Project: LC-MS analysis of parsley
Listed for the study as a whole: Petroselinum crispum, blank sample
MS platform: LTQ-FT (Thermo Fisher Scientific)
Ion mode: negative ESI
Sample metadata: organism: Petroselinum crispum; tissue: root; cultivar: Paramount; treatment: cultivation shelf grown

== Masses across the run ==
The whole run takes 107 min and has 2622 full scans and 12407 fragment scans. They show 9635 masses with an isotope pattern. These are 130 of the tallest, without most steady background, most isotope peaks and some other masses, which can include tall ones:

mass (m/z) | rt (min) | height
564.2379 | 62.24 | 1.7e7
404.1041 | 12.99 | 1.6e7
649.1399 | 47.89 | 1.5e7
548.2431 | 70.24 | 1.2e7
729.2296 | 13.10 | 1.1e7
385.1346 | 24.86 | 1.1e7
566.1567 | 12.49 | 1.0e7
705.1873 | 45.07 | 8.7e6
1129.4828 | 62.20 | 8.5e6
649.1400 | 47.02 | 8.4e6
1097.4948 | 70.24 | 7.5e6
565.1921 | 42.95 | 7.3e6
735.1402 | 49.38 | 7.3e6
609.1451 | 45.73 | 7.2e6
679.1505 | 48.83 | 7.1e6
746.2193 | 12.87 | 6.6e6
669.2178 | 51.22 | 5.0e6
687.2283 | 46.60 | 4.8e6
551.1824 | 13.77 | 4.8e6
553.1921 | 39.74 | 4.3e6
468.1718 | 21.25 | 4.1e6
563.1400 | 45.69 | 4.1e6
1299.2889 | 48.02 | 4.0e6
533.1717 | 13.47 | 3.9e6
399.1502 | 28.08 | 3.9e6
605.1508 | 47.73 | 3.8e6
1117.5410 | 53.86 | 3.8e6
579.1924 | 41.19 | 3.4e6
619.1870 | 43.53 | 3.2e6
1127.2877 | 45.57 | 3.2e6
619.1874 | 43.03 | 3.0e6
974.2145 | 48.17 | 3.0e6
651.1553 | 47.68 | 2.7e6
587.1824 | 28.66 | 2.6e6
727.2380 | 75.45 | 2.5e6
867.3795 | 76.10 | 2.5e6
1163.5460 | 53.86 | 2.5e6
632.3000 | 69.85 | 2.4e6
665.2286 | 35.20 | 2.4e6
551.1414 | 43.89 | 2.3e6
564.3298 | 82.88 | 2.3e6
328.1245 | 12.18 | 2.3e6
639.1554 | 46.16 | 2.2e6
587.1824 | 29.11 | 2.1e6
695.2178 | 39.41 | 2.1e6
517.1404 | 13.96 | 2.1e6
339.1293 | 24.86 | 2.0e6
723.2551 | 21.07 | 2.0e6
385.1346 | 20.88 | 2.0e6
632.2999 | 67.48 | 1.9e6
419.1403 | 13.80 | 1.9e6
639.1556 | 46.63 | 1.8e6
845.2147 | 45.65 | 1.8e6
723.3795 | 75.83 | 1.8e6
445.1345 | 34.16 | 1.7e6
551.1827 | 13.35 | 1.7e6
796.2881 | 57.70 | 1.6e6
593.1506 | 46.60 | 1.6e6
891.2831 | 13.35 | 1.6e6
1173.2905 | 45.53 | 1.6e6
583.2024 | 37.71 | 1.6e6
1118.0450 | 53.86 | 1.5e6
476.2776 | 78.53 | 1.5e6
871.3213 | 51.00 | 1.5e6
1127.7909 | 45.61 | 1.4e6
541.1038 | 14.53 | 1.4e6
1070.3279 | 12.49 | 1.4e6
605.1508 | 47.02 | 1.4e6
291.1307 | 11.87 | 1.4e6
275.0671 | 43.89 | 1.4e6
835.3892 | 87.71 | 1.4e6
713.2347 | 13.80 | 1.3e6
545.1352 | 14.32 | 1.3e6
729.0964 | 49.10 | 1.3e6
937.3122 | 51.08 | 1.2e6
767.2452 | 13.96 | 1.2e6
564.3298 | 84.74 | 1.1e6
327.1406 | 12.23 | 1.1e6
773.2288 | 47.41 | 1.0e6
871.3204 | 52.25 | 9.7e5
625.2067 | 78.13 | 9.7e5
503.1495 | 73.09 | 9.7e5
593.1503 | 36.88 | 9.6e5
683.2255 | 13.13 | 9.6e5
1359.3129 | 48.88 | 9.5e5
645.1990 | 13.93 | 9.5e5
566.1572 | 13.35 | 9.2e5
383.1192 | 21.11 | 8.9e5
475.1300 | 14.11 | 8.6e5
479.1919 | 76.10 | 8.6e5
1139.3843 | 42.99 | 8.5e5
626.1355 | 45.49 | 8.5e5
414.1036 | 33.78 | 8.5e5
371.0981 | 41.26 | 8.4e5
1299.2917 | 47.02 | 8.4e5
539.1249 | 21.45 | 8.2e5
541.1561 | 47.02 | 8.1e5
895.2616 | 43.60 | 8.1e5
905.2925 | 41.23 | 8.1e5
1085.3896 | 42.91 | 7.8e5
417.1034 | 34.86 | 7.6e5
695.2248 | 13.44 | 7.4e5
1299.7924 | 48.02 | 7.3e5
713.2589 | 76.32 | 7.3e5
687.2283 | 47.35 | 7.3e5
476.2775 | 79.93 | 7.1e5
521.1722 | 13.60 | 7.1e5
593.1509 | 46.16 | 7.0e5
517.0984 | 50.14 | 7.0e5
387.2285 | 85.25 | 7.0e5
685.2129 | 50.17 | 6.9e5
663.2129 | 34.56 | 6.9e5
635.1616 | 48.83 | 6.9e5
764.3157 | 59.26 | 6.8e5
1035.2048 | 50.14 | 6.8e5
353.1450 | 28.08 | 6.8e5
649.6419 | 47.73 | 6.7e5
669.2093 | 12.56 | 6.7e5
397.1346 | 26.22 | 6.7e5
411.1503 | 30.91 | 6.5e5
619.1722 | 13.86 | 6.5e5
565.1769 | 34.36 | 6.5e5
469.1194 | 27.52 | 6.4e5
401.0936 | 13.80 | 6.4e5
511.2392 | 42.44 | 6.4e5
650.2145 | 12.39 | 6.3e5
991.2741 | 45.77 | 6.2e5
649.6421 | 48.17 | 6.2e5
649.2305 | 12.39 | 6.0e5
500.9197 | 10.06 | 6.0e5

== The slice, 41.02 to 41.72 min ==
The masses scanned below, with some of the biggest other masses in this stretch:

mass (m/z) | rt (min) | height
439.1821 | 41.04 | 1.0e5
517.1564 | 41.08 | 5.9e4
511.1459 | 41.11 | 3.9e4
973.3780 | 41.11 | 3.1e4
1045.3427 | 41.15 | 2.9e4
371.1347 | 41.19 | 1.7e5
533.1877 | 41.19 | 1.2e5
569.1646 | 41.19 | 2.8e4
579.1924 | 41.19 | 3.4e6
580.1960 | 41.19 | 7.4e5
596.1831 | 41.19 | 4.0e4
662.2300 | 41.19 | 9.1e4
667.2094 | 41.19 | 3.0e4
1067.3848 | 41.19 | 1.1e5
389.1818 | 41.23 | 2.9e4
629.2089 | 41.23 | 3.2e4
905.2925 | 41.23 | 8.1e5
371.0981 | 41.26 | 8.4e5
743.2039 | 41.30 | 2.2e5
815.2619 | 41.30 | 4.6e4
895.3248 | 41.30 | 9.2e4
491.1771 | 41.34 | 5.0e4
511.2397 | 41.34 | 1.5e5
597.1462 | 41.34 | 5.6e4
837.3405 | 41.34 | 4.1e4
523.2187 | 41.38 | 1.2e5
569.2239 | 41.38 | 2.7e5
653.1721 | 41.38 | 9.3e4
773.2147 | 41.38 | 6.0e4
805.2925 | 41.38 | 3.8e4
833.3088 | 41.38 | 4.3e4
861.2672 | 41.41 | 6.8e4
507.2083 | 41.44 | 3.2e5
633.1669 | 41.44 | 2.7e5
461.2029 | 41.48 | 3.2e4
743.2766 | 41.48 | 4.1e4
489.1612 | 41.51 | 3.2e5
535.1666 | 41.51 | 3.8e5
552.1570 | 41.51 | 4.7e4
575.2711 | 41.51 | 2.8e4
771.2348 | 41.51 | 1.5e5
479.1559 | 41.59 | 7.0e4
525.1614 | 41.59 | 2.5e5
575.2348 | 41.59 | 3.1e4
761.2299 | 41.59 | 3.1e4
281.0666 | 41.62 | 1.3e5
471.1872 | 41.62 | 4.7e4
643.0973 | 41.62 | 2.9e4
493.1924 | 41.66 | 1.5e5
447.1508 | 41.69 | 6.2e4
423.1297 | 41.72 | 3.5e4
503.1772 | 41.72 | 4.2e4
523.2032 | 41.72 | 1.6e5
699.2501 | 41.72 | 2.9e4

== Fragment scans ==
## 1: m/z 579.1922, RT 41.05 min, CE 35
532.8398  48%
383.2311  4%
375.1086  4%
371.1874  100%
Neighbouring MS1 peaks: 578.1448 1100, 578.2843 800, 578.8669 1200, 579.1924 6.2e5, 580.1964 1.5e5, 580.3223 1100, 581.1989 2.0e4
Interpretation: Ion formula probably C24H35O16-. A better scan would help confirm this. Confidence 0.81.
Peaks: 371.1874 C22H27O5-

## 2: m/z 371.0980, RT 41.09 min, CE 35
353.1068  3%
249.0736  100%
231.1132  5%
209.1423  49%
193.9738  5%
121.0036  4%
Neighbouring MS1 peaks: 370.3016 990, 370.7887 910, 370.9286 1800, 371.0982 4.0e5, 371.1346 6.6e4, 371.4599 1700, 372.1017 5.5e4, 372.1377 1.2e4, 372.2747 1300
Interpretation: Ion formula probably C16H19O10-. A better scan would help confirm this. Some main peaks are unassigned, so the spectrum may be mixed.

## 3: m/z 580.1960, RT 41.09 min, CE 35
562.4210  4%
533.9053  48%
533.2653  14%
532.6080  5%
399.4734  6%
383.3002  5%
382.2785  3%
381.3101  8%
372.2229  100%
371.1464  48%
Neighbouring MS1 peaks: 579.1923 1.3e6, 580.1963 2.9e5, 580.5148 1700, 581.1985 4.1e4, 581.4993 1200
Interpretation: Ion formula probably C24H35O16-. What was isolated is the M+1 isotope of that ion.

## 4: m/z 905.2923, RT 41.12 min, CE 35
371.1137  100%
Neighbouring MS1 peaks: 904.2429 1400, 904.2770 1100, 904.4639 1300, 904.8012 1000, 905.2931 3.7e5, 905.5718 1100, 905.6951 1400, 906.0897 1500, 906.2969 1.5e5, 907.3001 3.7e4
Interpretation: Ion formula probably C39H53O24-. Confidence 0.59.
Peaks: 371.1137 C20H19O7-

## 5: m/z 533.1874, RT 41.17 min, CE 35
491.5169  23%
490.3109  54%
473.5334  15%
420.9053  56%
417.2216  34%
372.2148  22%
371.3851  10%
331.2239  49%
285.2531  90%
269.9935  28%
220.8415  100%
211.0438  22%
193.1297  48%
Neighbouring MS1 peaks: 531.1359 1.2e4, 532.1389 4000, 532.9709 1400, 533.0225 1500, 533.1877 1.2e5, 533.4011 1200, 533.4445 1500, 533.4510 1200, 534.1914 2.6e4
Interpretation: Comes out with scan 1, and together they fit one molecule, C23H34O14, as [M+HCOO]- there and [M-H]- here. So this ion is probably C23H33O14-.

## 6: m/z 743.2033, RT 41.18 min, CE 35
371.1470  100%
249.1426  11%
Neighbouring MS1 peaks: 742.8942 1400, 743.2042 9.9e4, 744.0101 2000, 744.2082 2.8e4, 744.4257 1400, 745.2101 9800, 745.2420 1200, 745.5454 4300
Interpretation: Ion formula probably C32H39O20-. A better scan would help confirm this.

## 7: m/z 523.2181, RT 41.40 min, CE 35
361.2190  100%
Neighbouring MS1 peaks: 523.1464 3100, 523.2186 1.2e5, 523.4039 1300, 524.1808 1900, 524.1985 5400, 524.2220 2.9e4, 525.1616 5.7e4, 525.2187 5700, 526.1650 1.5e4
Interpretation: Ranked ion formulas (unconfirmed): C26H35O11- 0.86. The first would be C26H36O11 as [M-H]-.

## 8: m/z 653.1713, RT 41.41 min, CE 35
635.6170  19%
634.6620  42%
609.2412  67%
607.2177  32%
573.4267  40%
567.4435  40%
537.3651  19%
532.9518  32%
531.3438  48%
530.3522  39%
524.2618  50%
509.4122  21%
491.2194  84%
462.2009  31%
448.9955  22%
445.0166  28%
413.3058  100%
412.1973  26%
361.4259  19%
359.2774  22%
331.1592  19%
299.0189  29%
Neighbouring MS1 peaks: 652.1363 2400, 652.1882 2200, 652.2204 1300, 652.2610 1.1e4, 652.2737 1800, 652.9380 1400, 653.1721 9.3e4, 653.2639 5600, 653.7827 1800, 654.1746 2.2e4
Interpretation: Ion formula probably C29H33O17-. A better scan would help confirm this. Some main peaks are unassigned, so the spectrum may be mixed.

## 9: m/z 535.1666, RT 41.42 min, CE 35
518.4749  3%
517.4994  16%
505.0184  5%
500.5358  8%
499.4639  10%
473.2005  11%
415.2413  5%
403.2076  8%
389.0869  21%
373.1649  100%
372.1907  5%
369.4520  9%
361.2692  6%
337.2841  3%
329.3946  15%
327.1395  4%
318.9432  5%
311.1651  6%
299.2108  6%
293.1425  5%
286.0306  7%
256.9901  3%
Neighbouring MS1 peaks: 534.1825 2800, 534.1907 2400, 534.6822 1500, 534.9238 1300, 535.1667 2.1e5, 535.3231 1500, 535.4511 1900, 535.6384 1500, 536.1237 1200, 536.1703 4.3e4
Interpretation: Ion formula probably C22H31O15-. This ion alone may not settle the call. Confidence 0.78.
Peaks: 311.1651 C20H23O3- | 389.0869 C19H17O9-

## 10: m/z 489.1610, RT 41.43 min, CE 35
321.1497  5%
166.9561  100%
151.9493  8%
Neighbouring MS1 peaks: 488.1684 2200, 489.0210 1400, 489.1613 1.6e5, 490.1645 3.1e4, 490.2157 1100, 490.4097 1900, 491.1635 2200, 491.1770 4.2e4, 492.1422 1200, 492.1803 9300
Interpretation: Comes out with scan 9, and the two masses fit one molecule, C21H30O13, as [M+HCOO]- there and [M-H]- here. So this ion is probably C21H29O13-.

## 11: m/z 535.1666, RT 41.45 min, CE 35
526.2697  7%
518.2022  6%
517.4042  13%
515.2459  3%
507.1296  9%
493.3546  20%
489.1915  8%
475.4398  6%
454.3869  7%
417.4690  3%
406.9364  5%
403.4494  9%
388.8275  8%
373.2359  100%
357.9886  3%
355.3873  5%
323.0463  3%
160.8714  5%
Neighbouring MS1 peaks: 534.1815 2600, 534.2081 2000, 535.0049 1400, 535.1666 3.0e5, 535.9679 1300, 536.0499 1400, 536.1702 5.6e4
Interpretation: Ion formula probably C22H31O15-. This ion alone may not settle the call. Some main peaks are unassigned, so the spectrum may be mixed.

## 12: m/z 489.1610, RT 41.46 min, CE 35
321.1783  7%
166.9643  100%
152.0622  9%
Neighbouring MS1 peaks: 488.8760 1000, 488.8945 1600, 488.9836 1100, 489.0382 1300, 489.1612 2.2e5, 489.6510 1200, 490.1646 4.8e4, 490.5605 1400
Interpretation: Appears at about the same time as scan 9, and the two masses fit one molecule, C21H30O13, as [M+HCOO]- there and [M-H]- here. The ion is then C21H29O13-.

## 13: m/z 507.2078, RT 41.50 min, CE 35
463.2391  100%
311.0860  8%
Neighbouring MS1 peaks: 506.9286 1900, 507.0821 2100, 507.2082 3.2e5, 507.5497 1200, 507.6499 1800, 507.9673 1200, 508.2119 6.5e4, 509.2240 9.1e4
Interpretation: Ion formula probably C22H35O13-. A better scan would help confirm this. Some main peaks are unassigned, so the spectrum may be mixed.

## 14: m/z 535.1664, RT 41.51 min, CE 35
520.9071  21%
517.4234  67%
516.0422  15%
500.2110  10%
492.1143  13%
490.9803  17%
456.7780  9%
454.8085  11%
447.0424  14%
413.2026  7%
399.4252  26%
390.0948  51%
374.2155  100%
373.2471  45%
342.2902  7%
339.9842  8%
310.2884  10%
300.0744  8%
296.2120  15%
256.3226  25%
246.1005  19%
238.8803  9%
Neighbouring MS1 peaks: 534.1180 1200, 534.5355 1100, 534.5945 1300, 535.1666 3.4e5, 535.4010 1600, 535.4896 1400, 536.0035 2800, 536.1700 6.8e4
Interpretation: Ion formula probably C22H31O15-. This ion alone may not settle the call. Some main peaks are unassigned, so the spectrum may be mixed.

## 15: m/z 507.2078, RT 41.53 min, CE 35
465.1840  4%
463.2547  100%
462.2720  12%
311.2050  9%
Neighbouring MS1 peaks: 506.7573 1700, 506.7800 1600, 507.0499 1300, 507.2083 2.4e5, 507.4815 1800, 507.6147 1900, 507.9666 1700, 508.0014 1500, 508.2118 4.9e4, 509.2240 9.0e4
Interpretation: Ion formula probably C22H35O13-. A better scan would help confirm this. Some main peaks are unassigned, so the spectrum may be mixed.

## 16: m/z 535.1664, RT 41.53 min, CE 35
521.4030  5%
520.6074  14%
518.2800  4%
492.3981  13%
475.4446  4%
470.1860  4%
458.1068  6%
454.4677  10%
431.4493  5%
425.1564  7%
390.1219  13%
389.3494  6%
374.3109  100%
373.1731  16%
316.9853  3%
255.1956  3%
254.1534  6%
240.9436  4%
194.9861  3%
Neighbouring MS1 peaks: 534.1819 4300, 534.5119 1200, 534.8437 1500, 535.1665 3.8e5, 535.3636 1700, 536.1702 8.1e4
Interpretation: Ion formula probably C22H31O15-. This ion alone may not settle the call. Some main peaks are unassigned, so the spectrum may be mixed.

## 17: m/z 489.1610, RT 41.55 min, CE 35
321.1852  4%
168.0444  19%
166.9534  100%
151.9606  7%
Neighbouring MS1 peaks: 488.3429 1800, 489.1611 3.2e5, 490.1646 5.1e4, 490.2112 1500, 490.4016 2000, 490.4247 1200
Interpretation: Appears at about the same time as scan 9, and the two masses fit one molecule, C21H30O13, as [M+HCOO]- there and [M-H]- here. The ion is then C21H29O13-.

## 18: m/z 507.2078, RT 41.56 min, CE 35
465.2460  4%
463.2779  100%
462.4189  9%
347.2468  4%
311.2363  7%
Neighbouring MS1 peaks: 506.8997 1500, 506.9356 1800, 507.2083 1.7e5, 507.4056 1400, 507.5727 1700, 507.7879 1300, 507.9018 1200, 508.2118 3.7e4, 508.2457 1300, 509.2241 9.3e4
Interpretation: Ion formula probably C22H35O13-. A better scan would help confirm this. Some main peaks are unassigned, so the spectrum may be mixed.

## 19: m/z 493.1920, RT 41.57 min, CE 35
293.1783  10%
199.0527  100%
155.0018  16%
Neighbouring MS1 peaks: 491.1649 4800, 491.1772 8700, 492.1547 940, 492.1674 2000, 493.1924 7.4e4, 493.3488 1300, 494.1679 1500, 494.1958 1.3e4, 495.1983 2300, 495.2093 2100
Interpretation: Ion formula probably C21H33O13-. A better scan would help confirm this. Some main peaks are unassigned, so the spectrum may be mixed.

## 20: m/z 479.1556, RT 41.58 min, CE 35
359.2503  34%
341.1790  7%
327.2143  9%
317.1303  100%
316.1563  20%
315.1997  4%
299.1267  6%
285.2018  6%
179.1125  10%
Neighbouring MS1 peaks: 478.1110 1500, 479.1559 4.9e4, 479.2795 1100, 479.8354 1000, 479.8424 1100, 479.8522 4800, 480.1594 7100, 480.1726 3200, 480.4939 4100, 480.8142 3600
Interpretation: Ion formula probably C23H27O11-. A better scan would help confirm this. Some main peaks are unassigned, so the spectrum may be mixed.

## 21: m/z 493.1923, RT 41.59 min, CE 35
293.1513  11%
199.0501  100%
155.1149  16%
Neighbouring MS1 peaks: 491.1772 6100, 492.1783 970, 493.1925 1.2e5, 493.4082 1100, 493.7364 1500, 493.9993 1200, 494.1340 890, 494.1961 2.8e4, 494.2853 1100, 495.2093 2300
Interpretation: Ion formula probably C21H33O13-. A better scan would help confirm this. Some main peaks are unassigned, so the spectrum may be mixed.

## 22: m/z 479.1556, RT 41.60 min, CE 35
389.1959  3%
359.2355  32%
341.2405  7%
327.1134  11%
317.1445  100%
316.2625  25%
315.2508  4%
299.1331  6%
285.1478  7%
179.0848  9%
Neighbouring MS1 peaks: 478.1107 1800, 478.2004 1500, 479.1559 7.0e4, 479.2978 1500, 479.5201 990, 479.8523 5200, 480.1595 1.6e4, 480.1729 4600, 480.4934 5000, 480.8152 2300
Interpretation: Ion formula probably C23H27O11-.

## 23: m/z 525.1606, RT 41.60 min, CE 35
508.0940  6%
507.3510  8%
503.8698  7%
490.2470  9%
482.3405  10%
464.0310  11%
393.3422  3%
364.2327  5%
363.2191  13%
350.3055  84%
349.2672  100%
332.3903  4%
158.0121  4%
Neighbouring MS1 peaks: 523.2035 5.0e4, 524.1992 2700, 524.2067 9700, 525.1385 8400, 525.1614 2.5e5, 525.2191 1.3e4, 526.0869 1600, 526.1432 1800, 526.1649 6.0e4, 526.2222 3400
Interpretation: Ion formula probably C24H29O13-. Some main peaks are unassigned, so the spectrum may be mixed.

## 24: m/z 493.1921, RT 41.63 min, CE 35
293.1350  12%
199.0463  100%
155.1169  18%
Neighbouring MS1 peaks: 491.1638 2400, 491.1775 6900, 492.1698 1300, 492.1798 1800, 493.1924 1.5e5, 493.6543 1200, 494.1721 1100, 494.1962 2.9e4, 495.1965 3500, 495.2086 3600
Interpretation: Ion formula probably C21H33O13-. A better scan would help confirm this. Confidence 0.69.
Peaks: 199.0463 C5H11O8-

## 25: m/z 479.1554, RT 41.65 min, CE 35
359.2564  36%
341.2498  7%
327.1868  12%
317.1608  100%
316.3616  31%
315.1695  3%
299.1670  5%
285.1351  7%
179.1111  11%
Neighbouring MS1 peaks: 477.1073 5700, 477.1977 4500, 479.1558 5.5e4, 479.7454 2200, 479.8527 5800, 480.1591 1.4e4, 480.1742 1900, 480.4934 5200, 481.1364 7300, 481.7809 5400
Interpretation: Ion formula probably C23H27O11-. A better scan would help confirm this.

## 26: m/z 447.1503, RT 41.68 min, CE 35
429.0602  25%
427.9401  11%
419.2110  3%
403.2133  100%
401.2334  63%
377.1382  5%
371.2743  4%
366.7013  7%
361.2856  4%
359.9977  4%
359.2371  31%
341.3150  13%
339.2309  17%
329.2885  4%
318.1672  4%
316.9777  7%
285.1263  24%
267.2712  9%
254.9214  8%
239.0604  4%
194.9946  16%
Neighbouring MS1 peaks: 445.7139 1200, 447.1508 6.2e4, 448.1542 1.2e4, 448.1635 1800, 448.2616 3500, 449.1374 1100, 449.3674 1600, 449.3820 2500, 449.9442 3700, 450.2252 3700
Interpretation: Ion formula probably C19H27O12-. Some main peaks are unassigned, so the spectrum may be mixed.

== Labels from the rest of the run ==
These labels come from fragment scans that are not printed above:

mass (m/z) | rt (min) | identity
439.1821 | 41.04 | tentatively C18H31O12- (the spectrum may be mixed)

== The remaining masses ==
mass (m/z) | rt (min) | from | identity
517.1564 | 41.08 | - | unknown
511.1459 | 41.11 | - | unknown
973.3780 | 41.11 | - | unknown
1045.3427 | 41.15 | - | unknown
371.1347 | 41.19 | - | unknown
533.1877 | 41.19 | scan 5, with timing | probably [M-H]- of the molecule that gives 579.1924 (tentatively C23H34O14)
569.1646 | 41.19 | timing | probably [M+Cl]- of the molecule that gives 579.1924 (tentatively C23H34O14)
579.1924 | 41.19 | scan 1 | tentatively C24H35O16-, which with 533.1877, 569.1646, 596.1831 and 1067.3848 fits [M+HCOO]- of C23H34O14
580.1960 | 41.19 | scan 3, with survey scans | probably an isotope peak of 579.1924
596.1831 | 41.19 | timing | probably [M+NO3]- of the molecule that gives 579.1924 (tentatively C23H34O14)
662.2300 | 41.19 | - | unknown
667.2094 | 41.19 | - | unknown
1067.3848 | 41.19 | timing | probably [2M-H]- of the molecule that gives 579.1924 (tentatively C23H34O14)
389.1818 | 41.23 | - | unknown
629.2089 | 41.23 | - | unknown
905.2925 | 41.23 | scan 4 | tentatively C39H53O24-
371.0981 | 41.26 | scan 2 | tentatively C16H19O10- (the spectrum may be mixed)
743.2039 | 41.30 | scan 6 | tentatively C32H39O20-
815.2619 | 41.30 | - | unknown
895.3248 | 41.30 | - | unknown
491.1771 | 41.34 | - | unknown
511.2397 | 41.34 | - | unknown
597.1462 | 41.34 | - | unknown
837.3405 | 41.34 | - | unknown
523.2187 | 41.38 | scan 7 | unknown
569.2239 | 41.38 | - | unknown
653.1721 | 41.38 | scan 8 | tentatively C29H33O17- (the spectrum may be mixed)
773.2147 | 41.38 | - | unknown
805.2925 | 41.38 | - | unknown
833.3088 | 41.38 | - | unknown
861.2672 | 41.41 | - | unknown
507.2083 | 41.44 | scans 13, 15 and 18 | tentatively C22H35O13- (the spectrum may be mixed)
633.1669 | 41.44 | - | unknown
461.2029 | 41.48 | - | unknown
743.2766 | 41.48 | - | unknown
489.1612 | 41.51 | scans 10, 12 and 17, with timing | probably [M-H]- of the molecule that gives 535.1666 (tentatively C21H30O13)
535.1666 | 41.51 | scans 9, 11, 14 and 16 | tentatively C22H31O15-, which with 489.1612 and 552.1570 fits [M+HCOO]- of C21H30O13
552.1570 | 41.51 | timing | probably [M+NO3]- of the molecule that gives 535.1666 (tentatively C21H30O13)
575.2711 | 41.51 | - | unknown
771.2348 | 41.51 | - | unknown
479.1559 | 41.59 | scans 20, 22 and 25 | tentatively C23H27O11- (the spectrum may be mixed)
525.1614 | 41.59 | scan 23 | tentatively C24H29O13- (the spectrum may be mixed)
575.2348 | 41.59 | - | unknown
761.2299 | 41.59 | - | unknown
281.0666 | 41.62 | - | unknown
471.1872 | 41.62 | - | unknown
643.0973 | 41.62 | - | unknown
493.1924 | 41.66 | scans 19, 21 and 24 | tentatively C21H33O13- (the spectrum may be mixed)
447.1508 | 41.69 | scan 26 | tentatively C19H27O12- (the spectrum may be mixed)
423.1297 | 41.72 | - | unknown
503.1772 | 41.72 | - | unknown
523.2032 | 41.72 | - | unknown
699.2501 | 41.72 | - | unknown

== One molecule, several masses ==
- At 41.19 min, 5 masses probably come from one molecule, C23H34O14: 579.1924 [M+HCOO]-, 533.1877 [M-H]-, 569.1646 [M+Cl]-, 596.1831 [M+NO3]- and 1067.3848 [2M-H]-.
- At 41.51 min, 3 masses probably come from one molecule, C21H30O13: 535.1666 [M+HCOO]-, 489.1612 [M-H]- and 552.1570 [M+NO3]-.